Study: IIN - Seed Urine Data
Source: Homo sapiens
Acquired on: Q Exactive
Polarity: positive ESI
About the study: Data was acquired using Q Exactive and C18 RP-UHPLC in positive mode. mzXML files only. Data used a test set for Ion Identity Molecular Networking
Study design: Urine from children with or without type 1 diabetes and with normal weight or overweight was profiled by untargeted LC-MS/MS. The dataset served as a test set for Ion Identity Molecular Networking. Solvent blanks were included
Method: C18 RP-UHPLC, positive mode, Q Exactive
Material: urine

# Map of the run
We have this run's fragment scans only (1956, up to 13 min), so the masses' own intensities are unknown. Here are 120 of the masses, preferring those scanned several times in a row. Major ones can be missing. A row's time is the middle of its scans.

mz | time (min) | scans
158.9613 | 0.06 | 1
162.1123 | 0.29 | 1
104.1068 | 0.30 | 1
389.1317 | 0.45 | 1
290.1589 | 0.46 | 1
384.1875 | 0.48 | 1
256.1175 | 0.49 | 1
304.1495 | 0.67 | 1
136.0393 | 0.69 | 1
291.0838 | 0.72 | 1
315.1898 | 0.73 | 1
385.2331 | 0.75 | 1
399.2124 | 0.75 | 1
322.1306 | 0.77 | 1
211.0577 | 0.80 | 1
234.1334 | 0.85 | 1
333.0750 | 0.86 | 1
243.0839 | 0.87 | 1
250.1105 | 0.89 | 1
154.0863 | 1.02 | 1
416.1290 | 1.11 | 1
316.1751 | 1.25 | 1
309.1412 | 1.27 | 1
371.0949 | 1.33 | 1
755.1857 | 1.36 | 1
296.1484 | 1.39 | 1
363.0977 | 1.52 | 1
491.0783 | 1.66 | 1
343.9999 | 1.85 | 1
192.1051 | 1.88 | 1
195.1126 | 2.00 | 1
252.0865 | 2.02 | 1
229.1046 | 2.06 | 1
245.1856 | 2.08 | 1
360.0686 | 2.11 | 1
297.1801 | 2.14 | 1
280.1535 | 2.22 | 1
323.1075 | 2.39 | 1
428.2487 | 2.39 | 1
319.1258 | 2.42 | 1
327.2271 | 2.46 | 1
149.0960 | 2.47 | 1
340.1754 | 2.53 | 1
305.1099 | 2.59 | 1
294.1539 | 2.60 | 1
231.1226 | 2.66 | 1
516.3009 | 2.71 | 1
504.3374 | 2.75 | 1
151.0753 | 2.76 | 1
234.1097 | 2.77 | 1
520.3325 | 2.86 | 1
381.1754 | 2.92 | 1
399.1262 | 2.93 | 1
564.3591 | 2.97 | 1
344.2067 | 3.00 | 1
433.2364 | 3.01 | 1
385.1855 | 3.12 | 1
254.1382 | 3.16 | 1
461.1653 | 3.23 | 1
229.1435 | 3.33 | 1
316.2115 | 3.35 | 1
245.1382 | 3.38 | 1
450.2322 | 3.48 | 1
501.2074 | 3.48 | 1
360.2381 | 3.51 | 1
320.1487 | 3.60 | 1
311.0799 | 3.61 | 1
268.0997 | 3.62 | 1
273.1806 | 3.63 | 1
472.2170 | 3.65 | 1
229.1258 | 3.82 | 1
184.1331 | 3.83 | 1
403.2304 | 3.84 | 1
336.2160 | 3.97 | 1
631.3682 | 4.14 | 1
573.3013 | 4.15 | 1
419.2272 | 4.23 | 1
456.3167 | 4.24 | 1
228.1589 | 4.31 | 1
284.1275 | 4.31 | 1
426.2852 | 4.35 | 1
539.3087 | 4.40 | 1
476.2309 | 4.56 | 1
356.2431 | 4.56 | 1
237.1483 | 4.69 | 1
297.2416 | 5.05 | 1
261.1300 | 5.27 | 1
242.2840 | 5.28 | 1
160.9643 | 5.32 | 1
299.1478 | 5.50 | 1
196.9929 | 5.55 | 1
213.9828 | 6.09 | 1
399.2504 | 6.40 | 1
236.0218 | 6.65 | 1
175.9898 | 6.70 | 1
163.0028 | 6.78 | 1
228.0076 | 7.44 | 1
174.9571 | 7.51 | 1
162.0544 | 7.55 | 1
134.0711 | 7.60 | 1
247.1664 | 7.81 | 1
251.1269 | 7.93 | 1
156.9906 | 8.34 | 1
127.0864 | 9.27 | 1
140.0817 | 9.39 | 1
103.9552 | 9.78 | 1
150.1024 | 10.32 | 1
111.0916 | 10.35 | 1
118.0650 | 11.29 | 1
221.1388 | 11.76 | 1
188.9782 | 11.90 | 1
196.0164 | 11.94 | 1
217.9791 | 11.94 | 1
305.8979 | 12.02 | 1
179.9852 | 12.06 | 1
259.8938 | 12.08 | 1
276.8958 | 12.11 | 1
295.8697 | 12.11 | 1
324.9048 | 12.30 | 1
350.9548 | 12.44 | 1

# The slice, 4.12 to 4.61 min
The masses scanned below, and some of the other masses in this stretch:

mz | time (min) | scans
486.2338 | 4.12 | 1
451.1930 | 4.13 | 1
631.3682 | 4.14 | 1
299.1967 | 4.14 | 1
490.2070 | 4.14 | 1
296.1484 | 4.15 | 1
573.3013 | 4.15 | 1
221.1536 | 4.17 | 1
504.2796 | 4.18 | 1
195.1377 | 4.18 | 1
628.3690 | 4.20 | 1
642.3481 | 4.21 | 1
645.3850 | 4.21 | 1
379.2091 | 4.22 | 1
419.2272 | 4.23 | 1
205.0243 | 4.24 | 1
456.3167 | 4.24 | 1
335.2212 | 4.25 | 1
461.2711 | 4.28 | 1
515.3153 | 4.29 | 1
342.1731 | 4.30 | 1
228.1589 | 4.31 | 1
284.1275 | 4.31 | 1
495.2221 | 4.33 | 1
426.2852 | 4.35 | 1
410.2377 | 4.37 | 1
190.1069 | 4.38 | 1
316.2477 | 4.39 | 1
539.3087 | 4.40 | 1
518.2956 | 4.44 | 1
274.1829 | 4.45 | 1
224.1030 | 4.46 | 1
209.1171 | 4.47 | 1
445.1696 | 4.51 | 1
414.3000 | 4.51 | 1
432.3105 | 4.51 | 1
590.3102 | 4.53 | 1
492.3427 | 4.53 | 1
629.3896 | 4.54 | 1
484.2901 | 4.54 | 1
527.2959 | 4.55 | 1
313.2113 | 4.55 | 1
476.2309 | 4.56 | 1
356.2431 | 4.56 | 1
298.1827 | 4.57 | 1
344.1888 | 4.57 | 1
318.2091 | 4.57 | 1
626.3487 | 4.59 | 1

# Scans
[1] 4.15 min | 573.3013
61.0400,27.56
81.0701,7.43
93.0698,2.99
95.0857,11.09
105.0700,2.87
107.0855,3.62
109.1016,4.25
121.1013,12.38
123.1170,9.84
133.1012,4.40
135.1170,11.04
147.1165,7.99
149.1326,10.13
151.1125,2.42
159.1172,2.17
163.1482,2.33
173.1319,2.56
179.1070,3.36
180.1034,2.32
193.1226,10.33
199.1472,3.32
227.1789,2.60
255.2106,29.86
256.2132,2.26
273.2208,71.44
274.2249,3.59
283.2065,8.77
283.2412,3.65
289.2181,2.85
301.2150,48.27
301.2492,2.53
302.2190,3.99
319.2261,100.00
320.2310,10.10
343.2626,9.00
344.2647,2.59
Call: Formula candidates: C27H45N2O11+ 0.40. Low-mass fragments fit 149.1326 C11H17+, 147.1165 C11H15+, 135.1170 C10H15+, 123.1170 C9H15+, 121.1013 C9H13+, 95.0857 C7H11+, 81.0701 C6H9+.

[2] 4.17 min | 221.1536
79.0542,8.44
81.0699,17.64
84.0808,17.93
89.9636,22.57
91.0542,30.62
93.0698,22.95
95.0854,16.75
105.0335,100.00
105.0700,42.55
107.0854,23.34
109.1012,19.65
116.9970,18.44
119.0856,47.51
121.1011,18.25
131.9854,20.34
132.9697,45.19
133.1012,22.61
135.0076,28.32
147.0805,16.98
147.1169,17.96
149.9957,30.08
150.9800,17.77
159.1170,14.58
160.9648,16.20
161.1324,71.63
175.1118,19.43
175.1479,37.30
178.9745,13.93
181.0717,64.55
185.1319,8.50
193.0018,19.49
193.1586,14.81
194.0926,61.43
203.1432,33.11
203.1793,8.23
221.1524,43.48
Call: Precursor loses H2O to 203.1432, CH2O2 to 175.1479, C2H6O to 175.1118, C2H4O2 to 161.1324. Low-mass fragments fit 161.1324 C12H17+, 159.1170 C12H15+, 147.1169 C11H15+, 133.1012 C10H13+, 121.1011 C9H13+, 119.0856 C9H11+, 109.1012 C8H13+, 107.0854 C8H11+, 105.0700 C8H9+, 95.0854 C7H11+, 93.0698 C7H9+, 91.0542 C7H7+, 84.0808 C5H10N+, 81.0699 C6H9+, 79.0542 C6H7+. Possible markers: 91.0542 (benzyl or tropylium), 84.0808 (lysine or pipecolate immonium).

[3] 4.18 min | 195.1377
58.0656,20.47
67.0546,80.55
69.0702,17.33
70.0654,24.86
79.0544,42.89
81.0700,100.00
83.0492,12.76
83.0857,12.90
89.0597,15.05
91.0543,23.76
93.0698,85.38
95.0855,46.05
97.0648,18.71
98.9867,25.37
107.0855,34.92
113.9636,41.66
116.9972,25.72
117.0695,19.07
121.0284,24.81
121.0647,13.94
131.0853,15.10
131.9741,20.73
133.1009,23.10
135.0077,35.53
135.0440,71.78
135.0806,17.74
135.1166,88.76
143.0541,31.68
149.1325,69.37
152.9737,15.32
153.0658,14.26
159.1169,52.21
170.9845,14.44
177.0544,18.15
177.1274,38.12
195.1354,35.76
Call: Precursor loses H2O to 177.1274, 2 H2O to 159.1169, CH2O2 to 149.1325, C2H4O2 to 135.1166. Low-mass fragments fit 149.1325 C11H17+, 135.1166 C10H15+, 135.0806 C9H11O+, 133.1009 C10H13+, 121.0647 C8H9O+, 107.0855 C8H11+, 97.0648 C6H9O+, 95.0855 C7H11+, 93.0698 C7H9+, 91.0543 C7H7+, 89.0597 C4H9O2+, 83.0857 C6H11+, 83.0492 C5H7O+, 81.0700 C6H9+, 79.0544 C6H7+, 69.0702 C5H9+, 67.0546 C5H7+, 58.0656 C3H8N+. Possible markers: 91.0543 (benzyl or tropylium), 89.0597 (polyethylene glycol unit).

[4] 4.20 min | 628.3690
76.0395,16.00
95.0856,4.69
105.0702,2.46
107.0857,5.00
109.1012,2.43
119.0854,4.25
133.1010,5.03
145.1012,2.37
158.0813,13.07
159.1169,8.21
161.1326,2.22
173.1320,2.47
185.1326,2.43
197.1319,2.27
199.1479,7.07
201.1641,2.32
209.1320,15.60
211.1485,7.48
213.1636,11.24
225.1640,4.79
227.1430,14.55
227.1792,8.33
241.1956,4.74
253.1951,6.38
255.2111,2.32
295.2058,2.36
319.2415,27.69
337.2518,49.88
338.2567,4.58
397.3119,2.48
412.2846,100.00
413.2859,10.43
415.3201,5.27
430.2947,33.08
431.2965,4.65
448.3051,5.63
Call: Ion C32H54NO11+, likely [M+H]+ of C32H53NO11; structure open.
Ranked candidates for C32H53NO11 [M+H]+: 0.08 CC(CCC(=O)NCC(=O)O)C1CCC2C3C(O)CC4CC(OC5OC(CO)C(O)C(O)C5O)CCC4(C)C3CC(O)C12C (in silico); 0.03 CC(CCC(=O)NCC(=O)O)C1CCC2C3C(O)CC4CC(O)CCC4(C)C3CC(OC3OC(CO)C(O)C(O)C3O)C12C (in silico); 0.89 something else
Fragment ions: 448.3051 C26H42NO5+; 430.2947 C26H40NO4+; 415.3201 C27H43O3+; 337.2518 C24H33O+; 319.2415 C24H31+; 253.1951 C19H25+; 241.1956 C18H25+; 227.1792 C17H23+; 227.1430 C16H19O+; 225.1640 C17H21+; 213.1636 C16H21+; 211.1485 C16H19+; 209.1320 C16H17+; 199.1479 C15H19+; 159.1169 C12H15+; 158.0813 C7H12NO3+; 133.1010 C10H13+; 119.0854 C9H11+; 107.0857 C8H11+; 95.0856 C7H11+; 76.0395 C2H6NO2+

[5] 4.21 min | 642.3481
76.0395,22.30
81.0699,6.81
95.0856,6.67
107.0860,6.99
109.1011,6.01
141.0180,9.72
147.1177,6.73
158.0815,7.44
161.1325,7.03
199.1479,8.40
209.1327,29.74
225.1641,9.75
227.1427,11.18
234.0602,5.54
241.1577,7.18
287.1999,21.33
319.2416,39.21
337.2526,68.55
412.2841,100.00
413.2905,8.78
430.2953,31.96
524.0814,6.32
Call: Tentatively CC(CCC(=O)NCC(=O)O)C1CCC2C3C(O)CC4CC(OC5OC(C(=O)O)C(O)C(O)C5O)CCC4(C)C3CC(O)C12C or a related isomer (C32H51NO12, [M+H]+).
Ranked candidates for C32H51NO12 [M+H]+: 0.18 CC(CCC(=O)NCC(=O)O)C1CCC2C3C(O)CC4CC(OC5OC(C(=O)O)C(O)C(O)C5O)CCC4(C)C3CC(O)C12C; 0.04 CC(CCC(=O)NCC(=O)O)C1CCC2C3CCC4CC(OC5OC(C(=O)O)C(O)C(O)C5O)CC(O)C4(C)C3CC(O)C12C; 0.03 CC(CCC(=O)NCC(=O)O)C1CCC2C3C(O)CC4CC(O)CCC4(C)C3CC(OC3OC(C(=O)O)C(O)C(O)C3O)C12C (in silico); 0.75 something else
Fragment ions: 430.2953 C26H40NO4+; 412.2841 C26H38NO3+; 337.2526 C24H33O+; 319.2416 C24H31+; 287.1999 C19H27O2+; 241.1577 C17H21O+; 234.0602 C8H12NO7+; 227.1427 C16H19O+; 225.1641 C17H21+; 209.1327 C16H17+; 199.1479 C15H19+; 161.1325 C12H17+; 158.0815 C7H12NO3+; 147.1177 C11H15+; 141.0180 C6H5O4+; 109.1011 C8H13+; 107.0860 C8H11+; 95.0856 C7H11+; 81.0699 C6H9+; 76.0395 C2H6NO2+

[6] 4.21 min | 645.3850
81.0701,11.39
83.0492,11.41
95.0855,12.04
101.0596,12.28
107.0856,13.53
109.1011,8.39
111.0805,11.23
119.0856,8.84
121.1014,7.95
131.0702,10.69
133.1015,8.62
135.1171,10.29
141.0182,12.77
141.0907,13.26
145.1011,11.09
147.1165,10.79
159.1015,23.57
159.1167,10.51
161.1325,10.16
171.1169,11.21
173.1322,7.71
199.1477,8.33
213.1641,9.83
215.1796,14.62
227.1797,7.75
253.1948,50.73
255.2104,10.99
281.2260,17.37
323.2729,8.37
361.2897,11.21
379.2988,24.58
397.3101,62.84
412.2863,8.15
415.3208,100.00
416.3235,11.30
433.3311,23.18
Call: Tentative composition C33H57O12+.
Fragment ions: 433.3311 C27H45O4+; 415.3208 C27H43O3+; 323.2729 C24H35+; 281.2260 C21H29+; 255.2104 C19H27+; 253.1948 C19H25+; 227.1797 C17H23+; 215.1796 C16H23+; 213.1641 C16H21+; 199.1477 C15H19+; 173.1322 C13H17+; 171.1169 C13H15+; 161.1325 C12H17+; 159.1167 C12H15+; 159.1015 C8H15O3+; 147.1165 C11H15+; 145.1011 C11H13+; 141.0907 C8H13O2+; 141.0182 C6H5O4+; 135.1171 C10H15+; 133.1015 C10H13+; 131.0702 C6H11O3+; 121.1014 C9H13+; 119.0856 C9H11+; 111.0805 C7H11O+; 109.1011 C8H13+; 107.0856 C8H11+; 101.0596 C5H9O2+; 95.0855 C7H11+; 83.0492 C5H7O+; 81.0701 C6H9+

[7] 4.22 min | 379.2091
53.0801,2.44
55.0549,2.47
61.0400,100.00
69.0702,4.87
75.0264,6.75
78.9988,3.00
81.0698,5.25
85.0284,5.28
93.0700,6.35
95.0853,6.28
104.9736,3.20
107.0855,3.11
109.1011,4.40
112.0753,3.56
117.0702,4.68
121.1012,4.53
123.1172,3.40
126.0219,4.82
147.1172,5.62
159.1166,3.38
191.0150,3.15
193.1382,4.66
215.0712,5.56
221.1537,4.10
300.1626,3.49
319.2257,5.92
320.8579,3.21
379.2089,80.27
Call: Tentative composition C19H32NaO6+. Another ion of the same compound would help confirm this. Much of the strong signal is not assigned to this ion.

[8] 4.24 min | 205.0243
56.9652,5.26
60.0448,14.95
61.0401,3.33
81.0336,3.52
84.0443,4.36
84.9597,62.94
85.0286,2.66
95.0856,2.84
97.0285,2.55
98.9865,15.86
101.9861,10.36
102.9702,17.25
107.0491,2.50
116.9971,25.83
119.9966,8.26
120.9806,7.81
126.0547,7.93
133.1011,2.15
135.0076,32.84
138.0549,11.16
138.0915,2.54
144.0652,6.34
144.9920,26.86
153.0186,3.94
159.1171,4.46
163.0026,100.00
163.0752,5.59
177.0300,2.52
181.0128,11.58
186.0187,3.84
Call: Reads as calcium adduct ion (CaC3H9N4O4+).

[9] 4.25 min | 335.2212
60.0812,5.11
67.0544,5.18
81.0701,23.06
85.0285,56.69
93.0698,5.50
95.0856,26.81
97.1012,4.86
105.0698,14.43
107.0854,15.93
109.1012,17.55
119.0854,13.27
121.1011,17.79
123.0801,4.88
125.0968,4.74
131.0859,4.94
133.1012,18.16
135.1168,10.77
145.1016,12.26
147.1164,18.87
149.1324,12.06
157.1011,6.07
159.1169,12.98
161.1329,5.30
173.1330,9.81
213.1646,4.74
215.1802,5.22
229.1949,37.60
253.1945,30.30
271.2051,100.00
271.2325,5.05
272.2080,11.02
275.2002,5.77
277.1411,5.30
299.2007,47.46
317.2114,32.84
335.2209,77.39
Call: Ion C20H31O4+, likely [M+H]+ of C20H30O4; structure open.
Fragment ions: 335.2209 C20H31O4+ (precursor); 317.2114 C20H29O3+; 299.2007 C20H27O2+; 275.2002 C18H27O2+; 271.2051 C19H27O+; 253.1945 C19H25+; 229.1949 C17H25+; 215.1802 C16H23+; 213.1646 C16H21+; 173.1330 C13H17+; 161.1329 C12H17+; 159.1169 C12H15+; 157.1011 C12H13+; 149.1324 C11H17+; 147.1164 C11H15+; 145.1016 C11H13+; 135.1168 C10H15+; 133.1012 C10H13+; 131.0859 C10H11+; 125.0968 C8H13O+; 123.0801 C8H11O+; 121.1011 C9H13+; 119.0854 C9H11+; 109.1012 C8H13+; 107.0854 C8H11+; 105.0698 C8H9+; 97.1012 C7H13+; 95.0856 C7H11+; 93.0698 C7H9+; 85.0285 C4H5O2+; 81.0701 C6H9+; 67.0544 C5H7+

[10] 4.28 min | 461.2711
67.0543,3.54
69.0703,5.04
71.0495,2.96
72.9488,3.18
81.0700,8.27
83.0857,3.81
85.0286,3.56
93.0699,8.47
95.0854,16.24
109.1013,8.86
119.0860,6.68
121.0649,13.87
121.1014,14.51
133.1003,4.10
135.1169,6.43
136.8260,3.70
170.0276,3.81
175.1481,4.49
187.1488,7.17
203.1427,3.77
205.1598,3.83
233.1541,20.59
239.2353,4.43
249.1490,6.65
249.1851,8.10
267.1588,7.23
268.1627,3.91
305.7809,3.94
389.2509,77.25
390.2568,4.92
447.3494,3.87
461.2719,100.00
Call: Tentative composition C21H42NaO9+. This scan alone may not settle the call.
Ranked candidates for C21H42O9 [M+Na]+: 0.17 CC(O)COC(C)COC(C)COC(C)COC(C)COC(C)COCCC(=O)O; 0.08 CC(O)COC(C)COC(C)COC(C)COC(C)COC(C)COC(C)C(=O)O (in silico); 0.75 something else
Fragment ions: 461.2719 C21H42NaO9+ (precursor); 389.2509 C18H38NaO7+; 249.1851 C16H25O2+; 249.1490 C15H21O3+; 233.1541 C15H21O2+; 203.1427 C14H19O+; 187.1488 C14H19+; 175.1481 C13H19+; 135.1169 C10H15+; 133.1003 C10H13+; 121.1014 C9H13+; 121.0649 C8H9O+; 119.0860 C9H11+; 109.1013 C8H13+; 95.0854 C7H11+; 93.0699 C7H9+; 85.0286 C4H5O2+; 83.0857 C6H11+; 81.0700 C6H9+; 69.0703 C5H9+; 67.0543 C5H7+

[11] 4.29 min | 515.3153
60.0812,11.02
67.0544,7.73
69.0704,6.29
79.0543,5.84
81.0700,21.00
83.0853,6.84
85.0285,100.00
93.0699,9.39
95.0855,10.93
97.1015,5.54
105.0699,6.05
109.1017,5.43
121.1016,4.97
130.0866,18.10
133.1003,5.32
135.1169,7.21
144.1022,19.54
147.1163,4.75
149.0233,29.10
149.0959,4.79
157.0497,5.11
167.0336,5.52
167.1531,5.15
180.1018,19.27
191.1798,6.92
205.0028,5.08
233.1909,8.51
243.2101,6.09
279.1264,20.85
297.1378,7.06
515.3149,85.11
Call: Low-mass fragments fit 157.0497 C7H9O4+, 144.1022 C7H14NO2+, 135.1169 C10H15+, 130.0866 C6H12NO2+, 109.1017 C8H13+, 105.0699 C8H9+, 97.1015 C7H13+, 95.0855 C7H11+, 93.0699 C7H9+, 85.0285 C4H5O2+, 83.0853 C6H11+, 81.0700 C6H9+, 79.0543 C6H7+, 69.0704 C5H9+, 67.0544 C5H7+, 60.0812 C3H10N+. Possible markers: 85.0285 (the acylcarnitine marker).

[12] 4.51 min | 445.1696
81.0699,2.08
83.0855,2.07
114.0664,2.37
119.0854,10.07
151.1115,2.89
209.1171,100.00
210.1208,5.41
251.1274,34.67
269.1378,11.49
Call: Ion C20H29O11+, likely [M+H]+ of C20H28O11; structure open.
Ranked candidates for C20H28O11 [M+H]+: 0.11 CCCCCc1oc(CCC(=O)OC2OC(C(=O)O)C(O)C(O)C2O)c(C(=O)O)c1C (in silico); 0.89 something else
Fragment ions: 269.1378 C14H21O5+; 251.1274 C14H19O4+; 209.1171 C12H17O3+; 119.0854 C9H11+

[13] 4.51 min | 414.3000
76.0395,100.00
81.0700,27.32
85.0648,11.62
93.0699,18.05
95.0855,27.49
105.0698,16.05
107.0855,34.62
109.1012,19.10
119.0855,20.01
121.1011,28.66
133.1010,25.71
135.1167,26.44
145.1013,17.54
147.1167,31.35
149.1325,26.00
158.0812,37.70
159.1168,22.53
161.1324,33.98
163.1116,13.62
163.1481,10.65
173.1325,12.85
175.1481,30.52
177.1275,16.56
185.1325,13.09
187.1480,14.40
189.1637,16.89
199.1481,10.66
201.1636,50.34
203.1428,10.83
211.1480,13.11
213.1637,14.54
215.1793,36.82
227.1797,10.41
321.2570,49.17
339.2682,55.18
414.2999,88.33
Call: Composition C26H40NO3+; not identified further. Likely class: Steroids and steroid derivatives.
Fragment ions: 414.2999 C26H40NO3+ (precursor); 339.2682 C24H35O+; 321.2570 C24H33+; 227.1797 C17H23+; 215.1793 C16H23+; 213.1637 C16H21+; 211.1480 C16H19+; 203.1428 C14H19O+; 201.1636 C15H21+; 199.1481 C15H19+; 189.1637 C14H21+; 187.1480 C14H19+; 185.1325 C14H17+; 177.1275 C12H17O+; 175.1481 C13H19+; 173.1325 C13H17+; 163.1481 C12H19+; 163.1116 C11H15O+; 161.1324 C12H17+; 159.1168 C12H15+; 158.0812 C7H12NO3+; 149.1325 C11H17+; 147.1167 C11H15+; 145.1013 C11H13+; 135.1167 C10H15+; 133.1010 C10H13+; 121.1011 C9H13+; 119.0855 C9H11+; 109.1012 C8H13+; 107.0855 C8H11+; 105.0698 C8H9+; 95.0855 C7H11+; 93.0699 C7H9+; 85.0648 C5H9O+; 81.0700 C6H9+; 76.0395 C2H6NO2+

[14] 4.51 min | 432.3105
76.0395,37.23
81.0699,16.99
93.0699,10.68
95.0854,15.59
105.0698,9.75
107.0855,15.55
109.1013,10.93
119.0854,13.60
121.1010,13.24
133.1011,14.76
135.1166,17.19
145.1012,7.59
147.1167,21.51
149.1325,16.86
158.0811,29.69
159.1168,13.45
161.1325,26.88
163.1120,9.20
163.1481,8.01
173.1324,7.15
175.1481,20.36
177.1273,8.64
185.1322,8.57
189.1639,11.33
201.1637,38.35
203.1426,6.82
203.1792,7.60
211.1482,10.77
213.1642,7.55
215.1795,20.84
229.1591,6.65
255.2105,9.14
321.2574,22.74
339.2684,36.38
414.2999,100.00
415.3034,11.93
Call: Putatively Glycoursodeoxycholic acid (C26H43NO5, [M+H-H2O]+): CC(CCC(=O)NCC(=O)O)C1CCC2C3C(O)CC4CC(O)CCC4(C)C3CCC12C.
Fragment ions: 414.2999 C26H40NO3+; 339.2684 C24H35O+; 321.2574 C24H33+; 229.1591 C16H21O+; 215.1795 C16H23+; 213.1642 C16H21+; 211.1482 C16H19+; 203.1792 C15H23+; 203.1426 C14H19O+; 201.1637 C15H21+; 189.1639 C14H21+; 185.1322 C14H17+; 177.1273 C12H17O+; 175.1481 C13H19+; 173.1324 C13H17+; 163.1481 C12H19+; 163.1120 C11H15O+; 161.1325 C12H17+; 159.1168 C12H15+; 158.0811 C7H12NO3+ (piece *C(C)CCC(=O)NCC(=O)O); 149.1325 C11H17+; 147.1167 C11H15+; 145.1012 C11H13+; 135.1166 C10H15+; 133.1011 C10H13+; 121.1010 C9H13+; 119.0854 C9H11+; 109.1013 C8H13+; 107.0855 C8H11+; 105.0698 C8H9+; 95.0854 C7H11+; 93.0699 C7H9+; 81.0699 C6H9+; 76.0395 C2H6NO2+

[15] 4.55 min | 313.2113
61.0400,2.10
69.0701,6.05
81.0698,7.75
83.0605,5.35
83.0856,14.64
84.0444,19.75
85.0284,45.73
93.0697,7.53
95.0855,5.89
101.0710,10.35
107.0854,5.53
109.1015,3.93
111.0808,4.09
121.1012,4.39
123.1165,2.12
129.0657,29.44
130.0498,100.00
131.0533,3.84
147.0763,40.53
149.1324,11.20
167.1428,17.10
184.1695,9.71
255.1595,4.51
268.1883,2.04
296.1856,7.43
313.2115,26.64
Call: Composition C16H29N2O4+; not identified further.
Fragment ions: 313.2115 C16H29N2O4+ (precursor); 296.1856 C16H26NO4+; 255.1595 C14H23O4+; 184.1695 C11H22NO+; 167.1428 C11H19O+; 149.1324 C11H17+; 147.0763 C5H11N2O3+; 130.0498 C5H8NO3+; 129.0657 C5H9N2O2+; 121.1012 C9H13+; 111.0808 C7H11O+; 107.0854 C8H11+; 101.0710 C4H9N2O+; 95.0855 C7H11+; 93.0697 C7H9+; 85.0284 C4H5O2+; 84.0444 C4H6NO+; 83.0856 C6H11+; 83.0605 C4H7N2+; 81.0698 C6H9+; 69.0701 C5H9+

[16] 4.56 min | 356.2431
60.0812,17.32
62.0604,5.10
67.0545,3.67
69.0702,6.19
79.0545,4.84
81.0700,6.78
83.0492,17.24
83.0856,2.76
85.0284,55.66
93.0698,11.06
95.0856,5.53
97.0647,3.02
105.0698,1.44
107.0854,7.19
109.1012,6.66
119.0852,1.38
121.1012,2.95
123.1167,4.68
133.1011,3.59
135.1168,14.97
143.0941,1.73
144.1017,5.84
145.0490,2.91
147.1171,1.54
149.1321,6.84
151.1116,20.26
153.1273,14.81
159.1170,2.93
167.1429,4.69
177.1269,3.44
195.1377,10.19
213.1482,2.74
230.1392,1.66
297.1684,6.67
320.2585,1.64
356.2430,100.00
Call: Lipid: CAR 12:2;O (C19H33NO5, [M+H]+).
Fragment ions: 356.2430 C19H34NO5+ (precursor); 297.1684 C16H25O5+; 213.1482 C12H21O3+; 195.1377 C12H19O2+; 177.1269 C12H17O+; 167.1429 C11H19O+; 159.1170 C12H15+; 153.1273 C10H17O+; 151.1116 C10H15O+; 149.1321 C11H17+; 145.0490 C6H9O4+; 144.1017 C7H14NO2+; 135.1168 C10H15+; 133.1011 C10H13+; 123.1167 C9H15+; 121.1012 C9H13+; 109.1012 C8H13+; 107.0854 C8H11+; 97.0647 C6H9O+; 95.0856 C7H11+; 93.0698 C7H9+; 85.0284 C4H5O2+; 83.0856 C6H11+; 83.0492 C5H7O+; 81.0700 C6H9+; 79.0545 C6H7+; 69.0702 C5H9+; 67.0545 C5H7+; 62.0604 C2H8NO+; 60.0812 C3H10N+

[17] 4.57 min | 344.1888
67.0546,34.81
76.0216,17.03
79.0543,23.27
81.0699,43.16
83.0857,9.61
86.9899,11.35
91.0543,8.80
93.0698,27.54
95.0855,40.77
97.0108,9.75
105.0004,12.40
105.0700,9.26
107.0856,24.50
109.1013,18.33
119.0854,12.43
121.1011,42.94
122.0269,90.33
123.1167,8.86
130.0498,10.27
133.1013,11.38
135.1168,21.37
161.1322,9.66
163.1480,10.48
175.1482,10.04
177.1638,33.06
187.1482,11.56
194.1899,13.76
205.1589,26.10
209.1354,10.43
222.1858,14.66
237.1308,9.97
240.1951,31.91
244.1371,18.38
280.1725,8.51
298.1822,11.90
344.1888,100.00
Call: Composition C17H30NO4S+; not identified further.
Fragment ions: 344.1888 C17H30NO4S+ (precursor); 280.1725 C16H26NOS+; 244.1371 C12H22NO2S+; 240.1951 C14H26NO2+; 237.1308 C14H21OS+; 222.1858 C14H24NO+; 209.1354 C13H21S+; 205.1589 C14H21O+; 194.1899 C13H24N+; 187.1482 C14H19+; 177.1638 C13H21+; 175.1482 C13H19+; 163.1480 C12H19+; 161.1322 C12H17+; 135.1168 C10H15+; 133.1013 C10H13+; 130.0498 C5H8NO3+; 123.1167 C9H15+; 122.0269 C3H8NO2S+; 121.1011 C9H13+; 119.0854 C9H11+; 109.1013 C8H13+; 107.0856 C8H11+; 105.0700 C8H9+; 105.0004 C3H5O2S+; 97.0108 C5H5S+; 95.0855 C7H11+; 93.0698 C7H9+; 91.0543 C7H7+; 86.9899 C3H3OS+; 83.0857 C6H11+; 81.0699 C6H9+; 79.0543 C6H7+; 76.0216 C2H6NS+; 67.0546 C5H7+

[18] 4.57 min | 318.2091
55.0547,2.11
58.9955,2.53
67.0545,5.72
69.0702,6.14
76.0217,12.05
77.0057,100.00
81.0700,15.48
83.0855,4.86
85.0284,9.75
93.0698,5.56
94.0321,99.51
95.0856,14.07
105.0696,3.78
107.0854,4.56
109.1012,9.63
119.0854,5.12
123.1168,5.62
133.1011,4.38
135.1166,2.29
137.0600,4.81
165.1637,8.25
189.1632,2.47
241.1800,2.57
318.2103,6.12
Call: Composition C16H32NO3S+; not identified further.
Fragment ions: 318.2103 C16H32NO3S+ (precursor); 165.1637 C12H21+; 137.0600 C8H9O2+; 133.1011 C10H13+; 123.1168 C9H15+; 119.0854 C9H11+; 109.1012 C8H13+; 107.0854 C8H11+; 95.0856 C7H11+; 94.0321 C2H8NOS+; 93.0698 C7H9+; 85.0284 C4H5O2+; 83.0855 C6H11+; 81.0700 C6H9+; 77.0057 C2H5OS+; 76.0217 C2H6NS+; 69.0702 C5H9+; 67.0545 C5H7+

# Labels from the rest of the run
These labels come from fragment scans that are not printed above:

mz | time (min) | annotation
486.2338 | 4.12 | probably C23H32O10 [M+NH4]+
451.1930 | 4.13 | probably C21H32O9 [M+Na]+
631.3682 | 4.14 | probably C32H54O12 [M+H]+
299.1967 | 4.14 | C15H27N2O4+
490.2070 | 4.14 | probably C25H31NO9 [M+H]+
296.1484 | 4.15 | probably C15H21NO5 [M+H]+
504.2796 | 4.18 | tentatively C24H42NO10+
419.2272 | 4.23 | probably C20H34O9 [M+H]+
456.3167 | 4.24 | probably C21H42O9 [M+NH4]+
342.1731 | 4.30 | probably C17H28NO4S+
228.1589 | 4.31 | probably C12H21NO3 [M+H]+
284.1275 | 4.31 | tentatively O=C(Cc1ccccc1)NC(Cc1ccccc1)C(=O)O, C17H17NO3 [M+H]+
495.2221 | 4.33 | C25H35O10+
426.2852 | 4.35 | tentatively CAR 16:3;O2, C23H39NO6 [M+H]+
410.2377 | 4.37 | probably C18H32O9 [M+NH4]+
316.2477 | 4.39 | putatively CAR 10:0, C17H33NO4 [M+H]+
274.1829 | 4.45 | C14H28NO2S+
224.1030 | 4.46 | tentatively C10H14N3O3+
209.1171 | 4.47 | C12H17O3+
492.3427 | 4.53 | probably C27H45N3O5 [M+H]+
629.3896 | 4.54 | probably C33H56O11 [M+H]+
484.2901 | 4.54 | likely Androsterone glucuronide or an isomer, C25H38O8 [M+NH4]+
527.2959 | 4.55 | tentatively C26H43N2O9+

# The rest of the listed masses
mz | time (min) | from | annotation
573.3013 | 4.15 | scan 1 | unlabelled
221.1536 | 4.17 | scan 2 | unlabelled
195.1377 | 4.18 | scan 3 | unlabelled
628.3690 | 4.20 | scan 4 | probably C32H53NO11 [M+H]+
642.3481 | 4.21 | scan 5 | tentatively CC(CCC(=O)NCC(=O)O)C1CCC2C3C(O)CC4CC(OC5OC(C(=O)O)C(O)C(O)C5O)CCC4(C)C3CC(O)C12C or an isomer, C32H51NO12 [M+H]+
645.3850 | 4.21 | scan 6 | tentatively C33H57O12+
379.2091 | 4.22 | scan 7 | tentatively C19H32NaO6+ (the spectrum may be mixed)
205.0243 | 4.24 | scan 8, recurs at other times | probably a calcium adduct ion (perhaps background, or a peak's tail)
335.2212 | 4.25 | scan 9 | probably C20H30O4 [M+H]+
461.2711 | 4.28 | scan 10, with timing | probably [M+Na]+ of the molecule that gives 456.3167 (C21H42O9)
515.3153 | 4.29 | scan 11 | unlabelled
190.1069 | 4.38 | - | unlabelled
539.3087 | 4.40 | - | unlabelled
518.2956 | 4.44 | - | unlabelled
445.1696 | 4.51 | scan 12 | probably C20H28O11 [M+H]+
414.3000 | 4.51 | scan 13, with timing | probably [M+H-2H2O]+ of the molecule that gives 432.3105 (putatively Glycoursodeoxycholic acid)
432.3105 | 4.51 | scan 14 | putatively Glycoursodeoxycholic acid, C26H43NO5 [M+H-H2O]+
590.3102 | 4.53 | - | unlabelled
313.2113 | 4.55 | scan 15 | C16H29N2O4+
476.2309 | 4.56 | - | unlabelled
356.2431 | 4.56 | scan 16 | CAR 12:2;O, C19H33NO5 [M+H]+
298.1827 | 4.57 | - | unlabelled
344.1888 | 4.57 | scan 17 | C17H30NO4S+
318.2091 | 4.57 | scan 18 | C16H32NO3S+
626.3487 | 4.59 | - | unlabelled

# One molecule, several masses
- At 4.24 min, 2 masses probably come from one molecule, C21H42O9: 456.3167 [M+NH4]+ and 461.2711 [M+Na]+.
- At 4.51 min, 2 masses probably come from one molecule, putatively Glycoursodeoxycholic acid (C26H43NO5): 432.3105 [M+H-H2O]+ and 414.3000 [M+H-2H2O]+.